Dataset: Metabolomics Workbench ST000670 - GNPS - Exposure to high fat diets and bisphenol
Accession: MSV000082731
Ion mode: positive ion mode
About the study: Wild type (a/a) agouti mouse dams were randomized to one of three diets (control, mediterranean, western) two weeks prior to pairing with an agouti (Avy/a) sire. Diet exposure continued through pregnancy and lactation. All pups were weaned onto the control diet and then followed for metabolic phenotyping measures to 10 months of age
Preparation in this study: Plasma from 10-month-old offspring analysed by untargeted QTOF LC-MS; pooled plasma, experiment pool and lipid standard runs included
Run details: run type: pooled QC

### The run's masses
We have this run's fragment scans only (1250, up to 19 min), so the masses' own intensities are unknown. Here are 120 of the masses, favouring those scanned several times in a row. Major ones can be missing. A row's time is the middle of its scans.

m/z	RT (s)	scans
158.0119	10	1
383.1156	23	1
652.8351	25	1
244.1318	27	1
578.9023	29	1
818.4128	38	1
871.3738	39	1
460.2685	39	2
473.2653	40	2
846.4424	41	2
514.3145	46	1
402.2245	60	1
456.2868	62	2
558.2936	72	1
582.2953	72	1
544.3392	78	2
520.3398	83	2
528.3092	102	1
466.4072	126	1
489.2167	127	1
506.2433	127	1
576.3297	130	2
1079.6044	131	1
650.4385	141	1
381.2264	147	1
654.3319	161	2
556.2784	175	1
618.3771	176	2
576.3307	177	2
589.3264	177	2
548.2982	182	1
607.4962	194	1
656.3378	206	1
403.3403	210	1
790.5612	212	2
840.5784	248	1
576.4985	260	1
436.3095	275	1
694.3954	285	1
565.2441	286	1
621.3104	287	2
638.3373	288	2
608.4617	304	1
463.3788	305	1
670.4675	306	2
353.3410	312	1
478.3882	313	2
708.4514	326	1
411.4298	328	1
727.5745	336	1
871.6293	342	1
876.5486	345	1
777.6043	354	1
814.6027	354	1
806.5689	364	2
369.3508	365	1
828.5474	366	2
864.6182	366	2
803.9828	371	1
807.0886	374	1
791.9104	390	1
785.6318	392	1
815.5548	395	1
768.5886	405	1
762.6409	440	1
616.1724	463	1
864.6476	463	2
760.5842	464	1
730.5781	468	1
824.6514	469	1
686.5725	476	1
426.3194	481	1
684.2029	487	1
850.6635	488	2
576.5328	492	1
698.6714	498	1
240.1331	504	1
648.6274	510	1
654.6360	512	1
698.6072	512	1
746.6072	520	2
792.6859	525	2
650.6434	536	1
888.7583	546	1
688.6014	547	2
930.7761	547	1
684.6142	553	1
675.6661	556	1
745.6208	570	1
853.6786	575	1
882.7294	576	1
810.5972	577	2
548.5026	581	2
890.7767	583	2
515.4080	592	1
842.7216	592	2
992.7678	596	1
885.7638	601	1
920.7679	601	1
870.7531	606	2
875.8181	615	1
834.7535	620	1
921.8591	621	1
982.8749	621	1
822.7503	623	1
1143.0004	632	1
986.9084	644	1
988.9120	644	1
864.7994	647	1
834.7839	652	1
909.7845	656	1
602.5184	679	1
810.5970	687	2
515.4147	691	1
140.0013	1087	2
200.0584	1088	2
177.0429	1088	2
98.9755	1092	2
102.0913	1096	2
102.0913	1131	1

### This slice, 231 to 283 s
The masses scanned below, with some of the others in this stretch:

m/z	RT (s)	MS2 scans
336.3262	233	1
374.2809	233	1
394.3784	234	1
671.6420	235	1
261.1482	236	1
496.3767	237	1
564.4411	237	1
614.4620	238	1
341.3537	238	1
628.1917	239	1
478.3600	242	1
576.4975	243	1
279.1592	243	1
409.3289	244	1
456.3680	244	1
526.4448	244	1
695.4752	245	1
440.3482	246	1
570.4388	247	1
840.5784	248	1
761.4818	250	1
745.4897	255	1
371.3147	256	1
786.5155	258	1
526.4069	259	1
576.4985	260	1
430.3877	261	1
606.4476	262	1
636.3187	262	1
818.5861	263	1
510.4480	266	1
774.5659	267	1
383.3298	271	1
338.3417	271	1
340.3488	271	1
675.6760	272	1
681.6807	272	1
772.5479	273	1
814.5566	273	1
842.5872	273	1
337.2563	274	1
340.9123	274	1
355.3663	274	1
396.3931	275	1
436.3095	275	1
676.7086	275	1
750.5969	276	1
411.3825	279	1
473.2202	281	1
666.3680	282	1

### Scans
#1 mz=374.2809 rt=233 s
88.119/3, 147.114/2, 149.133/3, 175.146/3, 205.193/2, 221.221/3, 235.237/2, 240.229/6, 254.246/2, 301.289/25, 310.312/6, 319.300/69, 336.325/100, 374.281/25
Best ion formula, uncertain: C22H41KNO+. Another ion of the same compound would help confirm this.

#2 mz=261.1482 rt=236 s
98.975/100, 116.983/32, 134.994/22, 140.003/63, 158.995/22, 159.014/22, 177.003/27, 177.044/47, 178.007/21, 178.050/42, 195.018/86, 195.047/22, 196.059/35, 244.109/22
Ion formula C16H21O3+; adduct and structure open. Another ion of the same compound would help confirm this. Much of the strong signal is not assigned to this ion.

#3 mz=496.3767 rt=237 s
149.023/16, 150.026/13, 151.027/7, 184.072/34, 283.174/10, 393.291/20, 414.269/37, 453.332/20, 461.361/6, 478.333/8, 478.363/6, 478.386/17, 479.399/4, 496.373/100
Best ion formula, uncertain: C25H55NO6P+.

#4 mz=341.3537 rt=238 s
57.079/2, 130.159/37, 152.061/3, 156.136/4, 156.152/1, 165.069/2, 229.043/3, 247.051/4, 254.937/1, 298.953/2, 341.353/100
Likely formula C21H44N2O ([M+H]+, ion C21H45N2O+). Confidence 0.92. Likely class: Organic carbonic acids and derivatives.
Candidates for C21H44N2O [M+H]+, with the chance of each:
  1,1-dibutyl-3-dodecylurea, CCCCCCCCCCCCNC(=O)N(CCCC)CCCC (46%)
  not listed (54%)
Peak assignments:
  341.353 C21H45N2O+ (precursor)
  130.159 C8H20N+

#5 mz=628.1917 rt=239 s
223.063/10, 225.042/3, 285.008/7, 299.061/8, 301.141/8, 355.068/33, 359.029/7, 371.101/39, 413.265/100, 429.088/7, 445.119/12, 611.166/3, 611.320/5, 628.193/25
Reads as siloxane background ion. A better scan would help confirm this. Confidence 0.93.

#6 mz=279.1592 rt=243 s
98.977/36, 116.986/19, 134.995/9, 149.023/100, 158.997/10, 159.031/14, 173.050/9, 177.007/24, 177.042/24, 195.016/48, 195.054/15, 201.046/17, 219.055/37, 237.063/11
Likely formula C16H22O4 ([M+H]+, ion C16H23O4+). Much of the strong signal is not assigned to this ion.

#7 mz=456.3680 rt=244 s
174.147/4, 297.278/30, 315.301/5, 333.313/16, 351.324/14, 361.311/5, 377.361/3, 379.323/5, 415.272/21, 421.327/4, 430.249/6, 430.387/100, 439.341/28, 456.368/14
Best ion formula, uncertain: C26H50NO5+. A better scan would help confirm this. Much of the strong signal is not assigned to this ion.

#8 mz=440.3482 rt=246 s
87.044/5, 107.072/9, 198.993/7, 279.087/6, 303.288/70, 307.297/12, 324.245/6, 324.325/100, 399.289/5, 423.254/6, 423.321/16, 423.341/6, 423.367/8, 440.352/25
Precursor loses NH3 to 423.321. Tentative formulas, best first: C24H46N3O4+, score 0.88. The first would be C24H45N3O4 as [M+H]+. Assuming C24H46N3O4+: fragments: 423.321 C24H43N2O4+, 324.325 C21H42NO+, 87.044 C4H7O2+. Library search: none.

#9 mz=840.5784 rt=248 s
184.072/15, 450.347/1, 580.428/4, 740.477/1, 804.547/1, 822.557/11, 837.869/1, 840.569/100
Best ion formula, uncertain: C46H83NO10P+. A better scan would help confirm this. Confidence 0.80.
Peak assignments:
  840.569 C46H83NO10P+ (precursor)
  184.072 C5H15NO4P+

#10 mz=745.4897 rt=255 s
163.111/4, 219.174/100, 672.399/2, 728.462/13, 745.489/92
[M+NH4]+ of C44H61N3O6; best candidate, uncertain: CC(C)(C)c1cc(Cn2c(=O)n(Cc3cc(C(C)(C)C)c(O)c(C(C)(C)C)c3)c(=O)n(Cc3cc(C(C)(C)C)c(O)c(C(C)(C)C)c3)c2=O)ccc1O. Confidence 0.67. Likely class: Benzene and substituted derivatives.
Candidates for C44H61N3O6 [M+NH4]+, with the chance of each:
  CC(C)(C)c1cc(Cn2c(=O)n(Cc3cc(C(C)(C)C)c(O)c(C(C)(C)C)c3)c(=O)n(Cc3cc(C(C)(C)C)c(O)c(C(C)(C)C)c3)c2=O)ccc1O (67%)
  not listed (33%)
Peak assignments:
  745.489 C44H65N4O6+ (precursor)
  728.462 C44H62N3O6+ loss of NH3
  219.174 C15H23O+

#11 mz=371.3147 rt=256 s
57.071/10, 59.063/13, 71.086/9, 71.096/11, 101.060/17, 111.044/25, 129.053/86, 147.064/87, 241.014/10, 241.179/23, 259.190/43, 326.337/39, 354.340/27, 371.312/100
Fragments with one fitting formula: 111.044 C6H7O2+, 71.086 C5H11+. Formula: undetermined. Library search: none.

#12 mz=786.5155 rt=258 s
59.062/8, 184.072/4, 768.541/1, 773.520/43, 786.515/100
Best ion formula, uncertain: C46H68N5O6+. Another ion of the same compound would help confirm this.

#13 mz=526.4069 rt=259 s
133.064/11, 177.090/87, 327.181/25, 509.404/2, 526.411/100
Tentative formulas, best first: C30H56NO6+, score 0.41. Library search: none.

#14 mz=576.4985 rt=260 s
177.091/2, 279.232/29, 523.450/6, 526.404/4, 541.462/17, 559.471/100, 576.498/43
Ion formula C36H66NO4+; adduct and structure open. Confidence 1.00.
Peak assignments:
  576.498 C36H66NO4+ (precursor)
  559.471 C36H63O4+ loss of NH3
  541.462 C36H61O3+ loss of H2O + NH3
  523.450 C36H59O2+ loss of 2 H2O + NH3
  279.232 C18H31O2+

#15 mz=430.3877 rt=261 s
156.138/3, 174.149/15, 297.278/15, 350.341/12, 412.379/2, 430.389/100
Best ion formula, uncertain: C25H52NO4+. Confidence 0.60.
Peak assignments:
  430.389 C25H52NO4+ (precursor)
  412.379 C25H50NO3+ loss of H2O
  350.341 C23H44NO+
  297.278 C19H37O2+
  174.149 C9H20NO2+
  156.138 C9H18NO+

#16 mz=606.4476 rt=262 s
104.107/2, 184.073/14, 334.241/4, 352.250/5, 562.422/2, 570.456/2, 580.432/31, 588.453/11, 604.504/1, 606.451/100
lysophosphatidylcholine; LPC 24:1; C32H64NO7P; [M+H]+. Double-bond position and branching are not determined.
Peak assignments:
  606.451 C32H65NO7P+ (precursor)
  580.432 C30H63NO7P+ loss of C2H2
  562.422 C30H61NO6P+ loss of C2H4O
  184.073 C5H15NO4P+
  104.107 C5H14NO+

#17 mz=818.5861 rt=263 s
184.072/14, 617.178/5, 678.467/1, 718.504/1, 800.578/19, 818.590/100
Likely formula C44H84NO10P ([M+H]+, ion C44H85NO10P+). A better scan would help confirm this. Confidence 0.74.
Peak assignments:
  818.590 C44H85NO10P+ (precursor)
  800.578 C44H83NO9P+ loss of H2O
  184.072 C5H15NO4P+

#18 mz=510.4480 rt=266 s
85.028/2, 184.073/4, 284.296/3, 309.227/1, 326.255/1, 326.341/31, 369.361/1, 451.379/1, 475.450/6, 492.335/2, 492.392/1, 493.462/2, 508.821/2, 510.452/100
Best ion formula, uncertain: C31H60NO4+. This spectrum alone may not be enough to confirm it. Confidence 0.55.
Peak assignments:
  510.452 C31H60NO4+ (precursor)
  326.341 C21H44NO+
  284.296 C18H38NO+
  85.028 C4H5O2+

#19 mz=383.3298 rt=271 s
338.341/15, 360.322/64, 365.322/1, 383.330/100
Best ion formula, uncertain: C27H43O+. This spectrum alone may not be enough to confirm it.

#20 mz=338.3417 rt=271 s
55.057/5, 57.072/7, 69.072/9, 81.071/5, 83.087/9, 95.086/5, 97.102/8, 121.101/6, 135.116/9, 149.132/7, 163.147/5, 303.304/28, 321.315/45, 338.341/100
Ion formula C22H44NO+; adduct and structure open. Confidence 1.00. Likely class: Fatty Acyls.
Peak assignments:
  338.341 C22H44NO+ (precursor)
  321.315 C22H41O+ loss of NH3
  303.304 C22H39+ loss of H2O + NH3
  163.147 C12H19+
  149.132 C11H17+
  135.116 C10H15+
  121.101 C9H13+
  97.102 C7H13+
  95.086 C7H11+

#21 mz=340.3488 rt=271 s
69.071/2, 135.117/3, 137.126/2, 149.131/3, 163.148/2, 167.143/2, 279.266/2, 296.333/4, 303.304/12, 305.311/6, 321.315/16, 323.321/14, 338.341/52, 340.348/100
Precursor loses H2O + NH3 to 305.311. Fragments with one fitting formula: 135.117 C10H15+. Formula: undetermined. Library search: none.

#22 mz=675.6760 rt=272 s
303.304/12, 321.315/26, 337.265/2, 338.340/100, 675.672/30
Ion formula C44H87N2O2+; adduct and structure open. Confidence 0.98.
Peak assignments:
  675.672 C44H87N2O2+ (precursor)
  338.340 C22H44NO+
  321.315 C22H41O+
  303.304 C22H39+

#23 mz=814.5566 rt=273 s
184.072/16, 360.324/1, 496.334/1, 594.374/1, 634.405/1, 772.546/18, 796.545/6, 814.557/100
Likely formula C44H80NO10P ([M+H]+, ion C44H81NO10P+). Confidence 0.85. Likely class: Glycerophospholipids.
Peak assignments:
  814.557 C44H81NO10P+ (precursor)
  796.545 C44H79NO9P+ loss of H2O
  772.546 C42H79NO9P+ loss of C2H2O
  184.072 C5H15NO4P+

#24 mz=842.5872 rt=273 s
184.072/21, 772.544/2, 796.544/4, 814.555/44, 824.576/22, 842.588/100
Precursor loses H2O to 824.576, C2H4 to 814.555. Formula: undetermined. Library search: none.

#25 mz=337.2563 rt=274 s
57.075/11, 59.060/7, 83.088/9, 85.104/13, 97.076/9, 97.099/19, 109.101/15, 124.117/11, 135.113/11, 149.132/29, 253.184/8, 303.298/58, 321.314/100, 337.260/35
Fragments with one fitting formula: 149.132 C11H17+, 109.101 C8H13+, 97.076 C5H9N2+, 59.060 C2H7N2+. Formula: undetermined. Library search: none.

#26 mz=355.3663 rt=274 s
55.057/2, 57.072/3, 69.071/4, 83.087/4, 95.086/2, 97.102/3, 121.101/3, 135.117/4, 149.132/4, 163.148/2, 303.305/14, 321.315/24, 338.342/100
Best ion formula, uncertain: C22H47N2O+. Confidence 0.81.
Peak assignments:
  338.342 C22H44NO+ loss of NH3
  135.117 C10H15+

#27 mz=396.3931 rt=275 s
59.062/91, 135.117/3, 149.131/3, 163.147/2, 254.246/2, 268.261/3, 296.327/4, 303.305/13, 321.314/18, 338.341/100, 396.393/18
Best ion formula, uncertain: C24H50N3O+. Another ion of the same compound would help confirm this. Confidence 0.67.
Peak assignments:
  396.393 C24H50N3O+ (precursor)
  338.341 C22H44NO+ loss of C2H6N2
  321.314 C22H41O+ loss of C2H9N3
  303.305 C22H39+

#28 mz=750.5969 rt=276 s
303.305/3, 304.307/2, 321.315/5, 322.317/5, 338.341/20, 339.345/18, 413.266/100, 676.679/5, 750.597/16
Tentative formulas, best first: C41H85NO8P+, score 0.17. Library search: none.

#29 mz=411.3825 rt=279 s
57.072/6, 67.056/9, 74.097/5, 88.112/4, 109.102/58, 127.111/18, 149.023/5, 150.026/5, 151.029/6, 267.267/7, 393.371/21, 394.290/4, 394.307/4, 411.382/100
Ion formula C26H51O3+; adduct and structure open. A better scan would help confirm this. Confidence 0.96.
Peak assignments:
  411.382 C26H51O3+ (precursor)
  393.371 C26H49O2+ loss of H2O
  267.267 C18H35O+
  127.111 C8H15O+
  109.102 C8H13+

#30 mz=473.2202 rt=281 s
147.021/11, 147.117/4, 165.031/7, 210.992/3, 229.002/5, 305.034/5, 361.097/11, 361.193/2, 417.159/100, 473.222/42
Precursor loses C4H8 to 417.159. Tentative formulas, best first: C23H39O6P2+, score 0.34. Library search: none.

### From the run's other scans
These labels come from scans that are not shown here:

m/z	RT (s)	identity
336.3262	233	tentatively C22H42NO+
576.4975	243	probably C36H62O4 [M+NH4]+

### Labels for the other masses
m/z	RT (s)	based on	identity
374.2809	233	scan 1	tentatively C22H41KNO+
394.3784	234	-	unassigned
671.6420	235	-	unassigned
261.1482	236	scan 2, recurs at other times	probably C16H21O3+ (the spectrum may be mixed) (perhaps background, or a peak's tail)
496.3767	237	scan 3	tentatively C25H55NO6P+
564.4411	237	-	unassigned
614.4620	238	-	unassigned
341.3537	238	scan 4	probably C21H44N2O [M+H]+
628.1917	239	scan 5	probably a siloxane background ion
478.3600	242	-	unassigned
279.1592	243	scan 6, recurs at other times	probably C16H22O4 [M+H]+ (the spectrum may be mixed) (perhaps background, or a peak's tail)
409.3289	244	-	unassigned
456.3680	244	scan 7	tentatively C26H50NO5+ (the spectrum may be mixed)
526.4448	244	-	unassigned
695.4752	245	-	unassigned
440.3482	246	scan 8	unassigned
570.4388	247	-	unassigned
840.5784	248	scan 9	tentatively C46H83NO10P+
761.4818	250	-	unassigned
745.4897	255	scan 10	tentatively CC(C)(C)c1cc(Cn2c(=O)n(Cc3cc(C(C)(C)C)c(O)c(C(C)(C)C)c3)c(=O)n(Cc3cc(C(C)(C)C)c(O)c(C(C)(C)C)c3)c2=O)ccc1O, C44H61N3O6 [M+NH4]+, usually a lab contaminant
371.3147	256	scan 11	unassigned
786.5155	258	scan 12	tentatively C46H68N5O6+
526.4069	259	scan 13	unassigned
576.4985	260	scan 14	C36H66NO4+
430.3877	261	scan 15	tentatively C25H52NO4+
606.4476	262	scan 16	LPC 24:1, C32H64NO7P [M+H]+
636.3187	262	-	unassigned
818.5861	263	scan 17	probably C44H84NO10P [M+H]+
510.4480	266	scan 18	tentatively C31H60NO4+
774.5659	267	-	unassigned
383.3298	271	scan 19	tentatively C27H43O+
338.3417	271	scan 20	C22H44NO+
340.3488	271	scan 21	unassigned
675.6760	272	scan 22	C44H87N2O2+
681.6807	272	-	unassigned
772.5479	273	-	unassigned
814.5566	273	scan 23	probably C44H80NO10P [M+H]+
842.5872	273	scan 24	unassigned
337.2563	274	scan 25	unassigned
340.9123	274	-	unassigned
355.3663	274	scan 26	tentatively C22H47N2O+
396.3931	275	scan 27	tentatively C24H50N3O+
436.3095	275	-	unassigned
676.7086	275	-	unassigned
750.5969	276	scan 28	unassigned
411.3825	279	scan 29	probably C26H51O3+
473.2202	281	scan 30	unassigned
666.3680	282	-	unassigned